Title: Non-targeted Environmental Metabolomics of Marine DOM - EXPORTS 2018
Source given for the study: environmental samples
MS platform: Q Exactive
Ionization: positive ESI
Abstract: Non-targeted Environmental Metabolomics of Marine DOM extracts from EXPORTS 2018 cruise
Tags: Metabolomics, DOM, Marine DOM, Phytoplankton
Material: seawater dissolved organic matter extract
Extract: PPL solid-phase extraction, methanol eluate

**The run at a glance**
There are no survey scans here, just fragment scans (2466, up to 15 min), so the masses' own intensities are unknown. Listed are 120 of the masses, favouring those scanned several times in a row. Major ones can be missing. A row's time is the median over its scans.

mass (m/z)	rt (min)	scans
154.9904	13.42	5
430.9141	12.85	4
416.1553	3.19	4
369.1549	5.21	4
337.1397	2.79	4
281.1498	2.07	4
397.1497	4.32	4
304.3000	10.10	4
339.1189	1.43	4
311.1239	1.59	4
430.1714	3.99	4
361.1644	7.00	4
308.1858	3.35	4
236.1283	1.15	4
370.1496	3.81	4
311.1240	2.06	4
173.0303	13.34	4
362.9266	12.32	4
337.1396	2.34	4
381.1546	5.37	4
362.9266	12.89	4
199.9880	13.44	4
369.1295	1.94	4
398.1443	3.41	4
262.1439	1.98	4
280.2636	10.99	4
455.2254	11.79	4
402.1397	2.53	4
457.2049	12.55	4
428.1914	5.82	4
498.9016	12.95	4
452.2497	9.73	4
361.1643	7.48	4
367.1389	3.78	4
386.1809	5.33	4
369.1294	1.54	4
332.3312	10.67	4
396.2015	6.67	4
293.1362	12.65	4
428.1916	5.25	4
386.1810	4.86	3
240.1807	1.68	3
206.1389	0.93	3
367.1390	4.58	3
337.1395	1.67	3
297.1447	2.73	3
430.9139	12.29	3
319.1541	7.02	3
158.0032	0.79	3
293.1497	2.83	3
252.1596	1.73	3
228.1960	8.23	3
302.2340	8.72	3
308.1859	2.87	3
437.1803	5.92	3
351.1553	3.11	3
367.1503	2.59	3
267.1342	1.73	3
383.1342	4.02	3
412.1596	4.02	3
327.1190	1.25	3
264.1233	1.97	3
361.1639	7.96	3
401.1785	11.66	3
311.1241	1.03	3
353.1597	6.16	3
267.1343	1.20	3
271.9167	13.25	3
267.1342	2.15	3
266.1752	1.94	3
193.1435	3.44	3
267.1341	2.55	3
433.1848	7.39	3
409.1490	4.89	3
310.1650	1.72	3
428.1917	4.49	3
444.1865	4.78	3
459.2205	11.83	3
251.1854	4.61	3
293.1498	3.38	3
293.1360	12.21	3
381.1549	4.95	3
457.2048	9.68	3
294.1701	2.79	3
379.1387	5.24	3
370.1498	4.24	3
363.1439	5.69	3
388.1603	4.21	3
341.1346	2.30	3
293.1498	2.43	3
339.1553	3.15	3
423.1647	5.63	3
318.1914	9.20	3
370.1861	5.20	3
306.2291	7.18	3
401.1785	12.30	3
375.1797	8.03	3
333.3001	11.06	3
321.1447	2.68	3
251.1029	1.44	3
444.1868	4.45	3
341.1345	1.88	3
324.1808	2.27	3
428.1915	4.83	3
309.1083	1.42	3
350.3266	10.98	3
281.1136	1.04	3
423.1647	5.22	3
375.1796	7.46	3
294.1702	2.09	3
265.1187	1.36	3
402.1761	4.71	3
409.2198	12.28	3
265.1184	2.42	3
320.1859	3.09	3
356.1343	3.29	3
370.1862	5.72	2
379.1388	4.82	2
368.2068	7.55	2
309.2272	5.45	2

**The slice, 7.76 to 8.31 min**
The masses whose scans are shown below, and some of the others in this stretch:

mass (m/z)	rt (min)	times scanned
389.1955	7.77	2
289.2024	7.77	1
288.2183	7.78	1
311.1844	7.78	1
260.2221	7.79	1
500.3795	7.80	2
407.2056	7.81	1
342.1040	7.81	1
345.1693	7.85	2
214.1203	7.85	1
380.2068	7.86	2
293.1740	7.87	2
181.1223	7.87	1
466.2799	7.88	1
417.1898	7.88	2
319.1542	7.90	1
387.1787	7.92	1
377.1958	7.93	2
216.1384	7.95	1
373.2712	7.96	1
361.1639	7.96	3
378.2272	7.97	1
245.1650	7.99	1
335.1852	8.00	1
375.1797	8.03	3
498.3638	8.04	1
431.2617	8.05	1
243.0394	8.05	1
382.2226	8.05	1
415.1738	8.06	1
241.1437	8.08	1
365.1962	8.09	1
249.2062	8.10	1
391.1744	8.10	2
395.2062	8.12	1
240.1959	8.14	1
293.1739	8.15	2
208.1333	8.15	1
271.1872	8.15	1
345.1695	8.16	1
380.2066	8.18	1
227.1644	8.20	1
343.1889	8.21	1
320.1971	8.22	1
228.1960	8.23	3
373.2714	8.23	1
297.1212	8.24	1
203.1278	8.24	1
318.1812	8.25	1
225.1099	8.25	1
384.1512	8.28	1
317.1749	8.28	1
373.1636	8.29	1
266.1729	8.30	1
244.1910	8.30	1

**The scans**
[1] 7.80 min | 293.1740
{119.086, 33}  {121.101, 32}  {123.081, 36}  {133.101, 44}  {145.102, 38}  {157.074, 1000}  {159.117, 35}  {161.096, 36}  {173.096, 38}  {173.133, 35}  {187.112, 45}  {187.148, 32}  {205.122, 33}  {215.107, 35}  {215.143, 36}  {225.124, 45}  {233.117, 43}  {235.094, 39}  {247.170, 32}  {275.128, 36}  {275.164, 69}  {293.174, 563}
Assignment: Ion formula probably C17H25O4+. This scan alone may not settle the call. Some main peaks are unassigned, so the spectrum may be mixed.

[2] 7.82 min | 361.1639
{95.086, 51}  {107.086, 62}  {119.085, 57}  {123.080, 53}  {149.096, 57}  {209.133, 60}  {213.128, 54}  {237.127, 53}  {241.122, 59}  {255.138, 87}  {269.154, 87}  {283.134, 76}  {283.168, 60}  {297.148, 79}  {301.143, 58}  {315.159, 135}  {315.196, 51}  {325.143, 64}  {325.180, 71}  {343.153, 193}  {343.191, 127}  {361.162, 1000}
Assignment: Mass differences fit H2O to 343.153, 2 H2O to 325.143, CH2O2 to 315.159, CH2O2 + H2O to 297.148. Small ions: 149.096 C10H13O+, 123.080 C8H11O+, 119.085 C9H11+, 107.086 C8H11+, 95.086 C7H11+.

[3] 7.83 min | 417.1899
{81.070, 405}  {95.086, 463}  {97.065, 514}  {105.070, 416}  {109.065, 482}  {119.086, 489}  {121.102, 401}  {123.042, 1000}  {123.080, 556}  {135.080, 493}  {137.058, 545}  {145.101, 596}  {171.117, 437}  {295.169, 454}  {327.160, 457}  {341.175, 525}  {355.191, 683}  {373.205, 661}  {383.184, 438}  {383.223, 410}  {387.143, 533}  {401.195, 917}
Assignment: Ion formula probably C23H29O7+. This scan alone may not settle the call. Estimated probability 0.73.
Peaks:
- 355.191 = C22H27O4+
- 341.175 = C21H25O4+
- 327.160 = C20H23O4+
- 295.169 = C20H23O2+
- 171.117 = C13H15+
- 145.101 = C11H13+
- 135.080 = C9H11O+
- 123.080 = C8H11O+
- 121.102 = C9H13+
- 119.086 = C9H11+
- 109.065 = C7H9O+
- 105.070 = C8H9+
- 97.065 = C6H9O+
- 95.086 = C7H11+
- 81.070 = C6H9+

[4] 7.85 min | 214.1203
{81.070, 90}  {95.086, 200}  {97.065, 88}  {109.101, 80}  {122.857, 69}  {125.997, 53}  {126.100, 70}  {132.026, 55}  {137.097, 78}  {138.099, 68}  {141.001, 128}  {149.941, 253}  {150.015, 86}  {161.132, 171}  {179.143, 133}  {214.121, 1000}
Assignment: Composition C12H17NNaO+; not identified further. This ion alone may not settle the call.

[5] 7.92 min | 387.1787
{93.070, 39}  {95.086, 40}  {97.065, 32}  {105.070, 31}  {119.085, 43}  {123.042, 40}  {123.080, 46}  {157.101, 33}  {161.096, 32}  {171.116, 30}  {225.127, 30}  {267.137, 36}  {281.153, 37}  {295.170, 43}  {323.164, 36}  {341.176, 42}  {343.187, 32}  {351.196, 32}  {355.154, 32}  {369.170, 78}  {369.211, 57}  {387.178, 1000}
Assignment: Likely formula C20H28O6 ([M+Na]+, ion C20H28NaO6+). This scan alone may not settle the call. Estimated probability 0.88.
Peaks:
- 387.178 = C20H28NaO6+ (precursor)
- 343.187 = C19H28NaO4+
- 295.170 = C20H23O2+
- 281.153 = C19H21O2+
- 267.137 = C18H19O2+
- 225.127 = C16H17O+
- 171.116 = C13H15+
- 161.096 = C11H13O+
- 157.101 = C12H13+
- 123.080 = C8H11O+
- 123.042 = C5H8NaO2+
- 119.085 = C9H11+
- 105.070 = C8H9+
- 97.065 = C6H9O+
- 95.086 = C7H11+
- 93.070 = C7H9+

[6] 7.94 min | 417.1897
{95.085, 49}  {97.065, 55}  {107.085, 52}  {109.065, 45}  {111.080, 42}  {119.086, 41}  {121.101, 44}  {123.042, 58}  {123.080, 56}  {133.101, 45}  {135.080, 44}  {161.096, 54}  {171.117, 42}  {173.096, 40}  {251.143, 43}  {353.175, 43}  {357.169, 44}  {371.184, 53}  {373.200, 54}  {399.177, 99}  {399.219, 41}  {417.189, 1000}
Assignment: Ion formula probably C23H29O7+. This scan alone may not settle the call. Estimated probability 0.71.
Peaks:
- 417.189 = C23H29O7+ (precursor)
- 357.169 = C21H25O5+
- 353.175 = C22H25O4+
- 251.143 = C18H19O+
- 173.096 = C12H13O+
- 171.117 = C13H15+
- 161.096 = C11H13O+
- 135.080 = C9H11O+
- 133.101 = C10H13+
- 123.080 = C8H11O+
- 121.101 = C9H13+
- 119.086 = C9H11+
- 111.080 = C7H11O+
- 109.065 = C7H9O+
- 107.085 = C8H11+
- 97.065 = C6H9O+
- 95.085 = C7H11+

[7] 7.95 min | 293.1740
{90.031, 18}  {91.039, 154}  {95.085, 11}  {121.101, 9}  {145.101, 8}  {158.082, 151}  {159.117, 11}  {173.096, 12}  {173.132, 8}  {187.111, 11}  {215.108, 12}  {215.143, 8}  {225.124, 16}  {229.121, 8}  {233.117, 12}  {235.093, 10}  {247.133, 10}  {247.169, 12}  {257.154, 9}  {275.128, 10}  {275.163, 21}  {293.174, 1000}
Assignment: Ion formula probably C17H25O4+. This scan alone may not settle the call. Estimated probability 0.81.
Peaks:
- 293.174 = C17H25O4+ (precursor)
- 275.163 = C17H23O3+
- 257.154 = C17H21O2+
- 247.169 = C16H23O2+
- 247.133 = C15H19O3+
- 233.117 = C14H17O3+
- 215.143 = C15H19O+
- 215.108 = C14H15O2+
- 187.111 = C13H15O+
- 173.132 = C13H17+
- 173.096 = C12H13O+
- 159.117 = C12H15+
- 145.101 = C11H13+
- 121.101 = C9H13+
- 95.085 = C7H11+
- 91.039 = C3H7O3+

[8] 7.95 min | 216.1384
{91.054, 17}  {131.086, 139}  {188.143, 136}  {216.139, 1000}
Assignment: Composition C14H18NO+; not identified further. Estimated probability 0.97.
Peaks:
- 216.139 = C14H18NO+ (precursor)
- 188.143 = C13H18N+
- 131.086 = C10H11+
- 91.054 = C7H7+

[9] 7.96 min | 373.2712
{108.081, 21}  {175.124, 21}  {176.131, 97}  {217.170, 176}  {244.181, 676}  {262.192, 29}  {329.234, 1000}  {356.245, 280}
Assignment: Mass differences fit NH3 to 356.245.

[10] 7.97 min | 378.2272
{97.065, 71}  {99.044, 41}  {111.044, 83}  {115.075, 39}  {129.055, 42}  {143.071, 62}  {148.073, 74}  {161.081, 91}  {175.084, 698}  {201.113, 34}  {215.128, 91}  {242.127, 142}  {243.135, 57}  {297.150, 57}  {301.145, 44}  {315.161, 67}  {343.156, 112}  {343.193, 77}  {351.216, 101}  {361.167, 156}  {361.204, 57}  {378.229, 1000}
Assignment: Mass differences fit HCN to 351.216. Small ions: 161.081 C7H13O4+, 143.071 C7H11O3+, 129.055 C6H9O3+, 115.075 C6H11O2+, 111.044 C6H7O2+, 99.044 C5H7O2+, 97.065 C6H9O+. Tentative formulas, best first: C21H32NO5+, score 0.45.

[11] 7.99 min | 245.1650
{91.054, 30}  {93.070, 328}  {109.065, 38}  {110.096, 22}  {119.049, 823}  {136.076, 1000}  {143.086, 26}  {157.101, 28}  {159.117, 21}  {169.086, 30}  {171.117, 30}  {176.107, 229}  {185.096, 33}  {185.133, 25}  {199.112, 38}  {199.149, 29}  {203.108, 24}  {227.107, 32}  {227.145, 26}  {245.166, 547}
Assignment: Composition C15H21N2O+; not identified further. Estimated probability 0.91.
Peaks:
- 245.166 = C15H21N2O+ (precursor)
- 176.107 = C11H14NO+
- 136.076 = C8H10NO+
- 119.049 = C8H7O+
- 93.070 = C7H9+

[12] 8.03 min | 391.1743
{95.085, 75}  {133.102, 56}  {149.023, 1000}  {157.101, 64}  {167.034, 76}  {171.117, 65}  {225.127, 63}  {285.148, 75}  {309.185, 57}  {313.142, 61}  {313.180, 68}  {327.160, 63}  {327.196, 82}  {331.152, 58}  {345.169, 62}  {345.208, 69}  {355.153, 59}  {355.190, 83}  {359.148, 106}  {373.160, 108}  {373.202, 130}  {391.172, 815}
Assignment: Mass differences fit CH4O to 359.148. Tentative formulas, best first: C21H27O7+, score 0.55. The first would be C21H26O7 as [M+H]+. Under C21H27O7+: assigned ions: 345.169 C20H25O5+, 327.160 C20H23O4+, 313.180 C20H25O3+, 285.148 C18H21O3+, 225.127 C16H17O+, 171.117 C13H15+, 167.034 C8H7O4+, 157.101 C12H13+, 149.023 C8H5O3+, 133.102 C10H13+, 95.085 C7H11+.

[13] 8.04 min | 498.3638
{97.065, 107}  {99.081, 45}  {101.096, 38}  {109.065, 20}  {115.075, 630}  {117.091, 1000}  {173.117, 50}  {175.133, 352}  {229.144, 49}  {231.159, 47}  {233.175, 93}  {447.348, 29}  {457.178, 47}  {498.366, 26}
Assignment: Likely formula C24H48O9 ([M+NH4]+, ion C24H52NO9+). Estimated probability 0.90.
Peaks:
- 498.366 = C24H52NO9+ (precursor)
- 233.175 = C12H25O4+
- 231.159 = C12H23O4+
- 229.144 = C12H21O4+
- 175.133 = C9H19O3+
- 173.117 = C9H17O3+
- 117.091 = C6H13O2+
- 115.075 = C6H11O2+
- 99.081 = C6H11O+
- 97.065 = C6H9O+

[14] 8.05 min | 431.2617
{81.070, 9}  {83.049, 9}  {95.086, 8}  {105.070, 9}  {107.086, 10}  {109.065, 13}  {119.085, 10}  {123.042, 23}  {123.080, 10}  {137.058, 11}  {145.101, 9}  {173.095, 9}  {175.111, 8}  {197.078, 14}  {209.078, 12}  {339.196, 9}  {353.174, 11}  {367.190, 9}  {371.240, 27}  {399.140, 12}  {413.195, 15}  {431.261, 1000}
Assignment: Mass differences fit C2H4O2 to 371.240. Small ions: 145.101 C11H13+, 119.085 C9H11+, 109.065 C7H9O+, 107.086 C8H11+, 105.070 C8H9+, 95.086 C7H11+, 83.049 C5H7O+, 81.070 C6H9+.

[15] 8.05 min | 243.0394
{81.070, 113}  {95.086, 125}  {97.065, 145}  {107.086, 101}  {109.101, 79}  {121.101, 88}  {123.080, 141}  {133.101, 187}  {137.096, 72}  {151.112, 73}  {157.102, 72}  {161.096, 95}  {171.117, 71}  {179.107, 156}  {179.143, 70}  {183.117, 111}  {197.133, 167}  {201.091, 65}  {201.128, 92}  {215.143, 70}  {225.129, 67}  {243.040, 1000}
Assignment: Unknown.

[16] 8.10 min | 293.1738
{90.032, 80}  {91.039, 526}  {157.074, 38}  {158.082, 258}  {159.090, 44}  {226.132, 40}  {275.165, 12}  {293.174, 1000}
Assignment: Ion formula probably C17H25O4+. This scan alone may not settle the call. Estimated probability 0.85.
Peaks:
- 293.174 = C17H25O4+ (precursor)
- 91.039 = C3H7O3+

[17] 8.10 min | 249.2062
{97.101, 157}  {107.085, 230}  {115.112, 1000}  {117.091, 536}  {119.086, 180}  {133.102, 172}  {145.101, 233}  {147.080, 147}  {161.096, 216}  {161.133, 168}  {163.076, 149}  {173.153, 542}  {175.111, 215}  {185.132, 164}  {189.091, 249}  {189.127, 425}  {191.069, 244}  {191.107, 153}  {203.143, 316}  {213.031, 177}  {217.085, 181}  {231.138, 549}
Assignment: Likely formula C13H28O4 ([M+H]+, ion C13H29O4+).

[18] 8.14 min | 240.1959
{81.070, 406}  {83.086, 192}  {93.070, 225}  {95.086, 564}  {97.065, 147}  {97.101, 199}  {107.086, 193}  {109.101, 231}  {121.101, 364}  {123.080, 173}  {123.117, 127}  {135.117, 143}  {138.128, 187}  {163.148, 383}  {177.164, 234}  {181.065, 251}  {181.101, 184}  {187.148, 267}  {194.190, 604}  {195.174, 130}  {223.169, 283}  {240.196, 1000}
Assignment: Composition C14H26NO2+; not identified further. Estimated probability 1.00.
Candidates, with the chance of each:
- 11% 14-amino-14-oxotetradecanoic acid, NC(=O)CCCCCCCCCCCCC(=O)O as [M+H-H2O]+ (in silico)
- 9% azacyclopentadecane-2,15-dione, O=C1CCCCCCCCCCCCC(=O)N1 as [M+H]+
- 5% 13-cyanotridecanoic acid, N#CCCCCCCCCCCCCC(=O)O as [M+H]+
- 75% not listed
Peaks:
- 240.196 = C14H26NO2+ (precursor)
- 223.169 = C14H23O2+
- 195.174 = C13H23O+
- 194.190 = C13H24N+
- 187.148 = C14H19+
- 177.164 = C13H21+
- 163.148 = C12H19+
- 138.128 = C9H16N+
- 135.117 = C10H15+
- 123.117 = C9H15+
- 123.080 = C8H11O+
- 121.101 = C9H13+
- 109.101 = C8H13+
- 107.086 = C8H11+
- 97.101 = C7H13+
- 97.065 = C6H9O+
- 95.086 = C7H11+
- 93.070 = C7H9+
- 83.086 = C6H11+
- 81.070 = C6H9+

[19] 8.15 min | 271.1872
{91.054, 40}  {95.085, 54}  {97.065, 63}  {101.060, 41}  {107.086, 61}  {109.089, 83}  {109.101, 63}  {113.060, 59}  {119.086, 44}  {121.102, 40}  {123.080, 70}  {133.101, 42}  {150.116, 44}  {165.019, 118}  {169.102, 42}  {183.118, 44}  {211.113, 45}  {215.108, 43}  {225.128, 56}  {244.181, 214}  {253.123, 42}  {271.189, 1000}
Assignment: Elutes with scan 17, and together they fit one molecule, C13H28O4, as [M+H]+ there and [M+Na]+ here. Without that clue: Not annotated.

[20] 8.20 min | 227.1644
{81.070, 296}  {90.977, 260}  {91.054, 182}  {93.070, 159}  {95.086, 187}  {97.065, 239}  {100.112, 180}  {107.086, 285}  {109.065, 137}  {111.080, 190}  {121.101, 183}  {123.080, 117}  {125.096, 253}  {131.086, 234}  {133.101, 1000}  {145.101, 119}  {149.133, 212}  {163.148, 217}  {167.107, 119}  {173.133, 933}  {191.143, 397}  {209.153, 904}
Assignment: Composition C13H23O3+; not identified further. Estimated probability 1.00.
Peaks:
- 209.153 = C13H21O2+
- 191.143 = C13H19O+
- 173.133 = C13H17+
- 167.107 = C10H15O2+
- 163.148 = C12H19+
- 149.133 = C11H17+
- 145.101 = C11H13+
- 133.101 = C10H13+
- 131.086 = C10H11+
- 125.096 = C8H13O+
- 123.080 = C8H11O+
- 121.101 = C9H13+
- 111.080 = C7H11O+
- 109.065 = C7H9O+
- 107.086 = C8H11+
- 97.065 = C6H9O+
- 95.086 = C7H11+
- 93.070 = C7H9+
- 91.054 = C7H7+
- 81.070 = C6H9+

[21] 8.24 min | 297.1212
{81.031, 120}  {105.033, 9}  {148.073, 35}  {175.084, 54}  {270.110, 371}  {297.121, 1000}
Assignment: Likely formula C15H18N2O3 ([M+Na]+, ion C15H18N2NaO3+). Estimated probability 0.96.
Peaks:
- 297.121 = C15H18N2NaO3+ (precursor)
- 270.110 = C14H17NNaO3+
- 175.084 = C8H12N2NaO+
- 148.073 = C7H11NNaO+
- 81.031 = C3H6NaO+

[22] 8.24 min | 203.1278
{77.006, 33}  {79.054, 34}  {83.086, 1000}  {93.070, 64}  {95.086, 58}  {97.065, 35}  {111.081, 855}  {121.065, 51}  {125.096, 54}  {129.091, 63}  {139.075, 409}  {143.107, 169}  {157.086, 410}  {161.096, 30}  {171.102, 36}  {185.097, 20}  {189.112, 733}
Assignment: Likely formula C10H18O4 ([M+H]+, ion C10H19O4+). Estimated probability 0.99. Likely class: Fatty Acyls.
Candidates for C10H18O4 [M+H]+, with the chance of each:
- 18% 8-ethoxy-8-oxooctanoic acid, CCOC(=O)CCCCCCC(=O)O
- 13% Dimethyl suberate, COC(=O)CCCCCCC(=O)OC
- 9% Sebacic acid, O=C(O)CCCCCCCCC(=O)O
- 8% COC(=O)CCCCCCCC(=O)O
- 52% not listed
Peaks:
- 189.112 = C9H17O4+
- 157.086 = C8H13O3+
- 143.107 = C8H15O2+
- 139.075 = C8H11O2+
- 129.091 = C7H13O2+
- 125.096 = C8H13O+
- 121.065 = C8H9O+
- 111.081 = C7H11O+
- 95.086 = C7H11+
- 93.070 = C7H9+
- 83.086 = C6H11+

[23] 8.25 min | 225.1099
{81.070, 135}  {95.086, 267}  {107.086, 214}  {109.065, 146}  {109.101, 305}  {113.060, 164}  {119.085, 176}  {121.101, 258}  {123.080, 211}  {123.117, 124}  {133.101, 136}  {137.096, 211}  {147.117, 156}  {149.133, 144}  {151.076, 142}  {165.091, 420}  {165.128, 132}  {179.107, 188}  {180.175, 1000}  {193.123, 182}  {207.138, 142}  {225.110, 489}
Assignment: Elutes with scan 22, and together they fit one molecule, C10H18O4, as [M+H]+ there and [M+Na]+ here. The ion is then C10H18NaO4+.
Peaks:
- 225.110 = C10H18NaO4+ (precursor)
- 165.091 = C10H13O2+
- 151.076 = C9H11O2+
- 137.096 = C9H13O+
- 133.101 = C10H13+
- 123.117 = C9H15+
- 123.080 = C8H11O+
- 121.101 = C9H13+
- 119.085 = C9H11+
- 113.060 = C6H9O2+
- 109.101 = C8H13+
- 109.065 = C7H9O+
- 107.086 = C8H11+
- 95.086 = C7H11+
- 81.070 = C6H9+

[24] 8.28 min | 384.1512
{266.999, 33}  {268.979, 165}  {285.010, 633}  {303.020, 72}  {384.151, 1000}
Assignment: Likely siloxane background ion. Estimated probability 0.95.

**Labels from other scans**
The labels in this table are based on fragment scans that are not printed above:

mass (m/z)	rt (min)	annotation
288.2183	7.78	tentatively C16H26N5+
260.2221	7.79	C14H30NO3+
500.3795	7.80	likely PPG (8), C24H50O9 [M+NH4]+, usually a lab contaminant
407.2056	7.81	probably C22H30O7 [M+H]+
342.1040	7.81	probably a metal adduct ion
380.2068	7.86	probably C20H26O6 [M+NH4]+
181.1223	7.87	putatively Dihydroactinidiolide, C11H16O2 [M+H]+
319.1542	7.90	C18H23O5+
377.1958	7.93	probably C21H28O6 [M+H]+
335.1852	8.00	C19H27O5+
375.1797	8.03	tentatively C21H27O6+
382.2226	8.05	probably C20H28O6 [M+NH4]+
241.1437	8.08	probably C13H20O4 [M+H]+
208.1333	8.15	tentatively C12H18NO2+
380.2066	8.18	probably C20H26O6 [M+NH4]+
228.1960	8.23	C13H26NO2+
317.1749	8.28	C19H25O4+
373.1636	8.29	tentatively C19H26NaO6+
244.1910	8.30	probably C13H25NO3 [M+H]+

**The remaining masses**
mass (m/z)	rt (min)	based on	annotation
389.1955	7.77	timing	probably [M+H-H2O]+ of the molecule that gives 407.2056 (C22H30O7)
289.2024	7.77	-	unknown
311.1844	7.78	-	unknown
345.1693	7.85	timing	probably [M+H-H2O]+ of the molecule that gives 380.2068 (C20H26O6)
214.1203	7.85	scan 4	probably C12H17NNaO+
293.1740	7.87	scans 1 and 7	tentatively C17H25O4+ (the spectrum may be mixed)
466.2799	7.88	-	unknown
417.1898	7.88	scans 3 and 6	tentatively C23H29O7+
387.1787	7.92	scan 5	probably C20H28O6 [M+Na]+
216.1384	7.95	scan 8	C14H18NO+
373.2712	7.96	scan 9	unknown
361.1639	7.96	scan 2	unknown
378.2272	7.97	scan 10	unknown
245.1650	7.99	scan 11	C15H21N2O+
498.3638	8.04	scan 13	probably C24H48O9 [M+NH4]+
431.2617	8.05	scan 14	unknown
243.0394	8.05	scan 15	unknown
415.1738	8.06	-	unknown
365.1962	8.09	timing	probably [M+H]+ of the molecule that gives 382.2226 (C20H28O6)
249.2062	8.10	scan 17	probably C13H28O4 [M+H]+
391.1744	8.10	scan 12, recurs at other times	unknown (perhaps background, or a peak's tail)
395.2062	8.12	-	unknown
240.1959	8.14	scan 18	C14H26NO2+
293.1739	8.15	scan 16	tentatively C17H25O4+
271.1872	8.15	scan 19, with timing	probably [M+Na]+ of the molecule that gives 249.2062 (C13H28O4)
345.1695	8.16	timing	probably [M+H-H2O]+ of the molecule that gives 380.2066 (C20H26O6)
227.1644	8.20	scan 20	C13H23O3+
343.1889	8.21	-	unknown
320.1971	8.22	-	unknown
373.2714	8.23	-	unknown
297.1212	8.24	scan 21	probably C15H18N2O3 [M+Na]+
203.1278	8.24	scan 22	probably C10H18O4 [M+H]+
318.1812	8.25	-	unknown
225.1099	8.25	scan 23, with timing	probably [M+Na]+ of the molecule that gives 203.1278 (C10H18O4)
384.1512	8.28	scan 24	probably a siloxane background ion
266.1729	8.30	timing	probably [M+Na]+ of the molecule that gives 244.1910 (C13H25NO3)

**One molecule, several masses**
- At 7.81 min, 2 masses probably come from one molecule, C22H30O7: 407.2056 [M+H]+ and 389.1955 [M+H-H2O]+.
- At 7.86 min, 2 masses probably come from one molecule, C20H26O6: 380.2068 [M+NH4]+ and 345.1693 [M+H-H2O]+.
- At 8.05 min, 2 masses probably come from one molecule, C20H28O6: 382.2226 [M+NH4]+ and 365.1962 [M+H]+.
- At 8.10 min, 2 masses probably come from one molecule, C13H28O4: 249.2062 [M+H]+ and 271.1872 [M+Na]+.
- At 8.18 min, 2 masses probably come from one molecule, C20H26O6: 380.2066 [M+NH4]+ and 345.1695 [M+H-H2O]+.
- At 8.24 min, 2 masses probably come from one molecule, C10H18O4: 203.1278 [M+H]+ and 225.1099 [M+Na]+.
- At 8.30 min, 2 masses probably come from one molecule, C13H25NO3: 244.1910 [M+H]+ and 266.1729 [M+Na]+.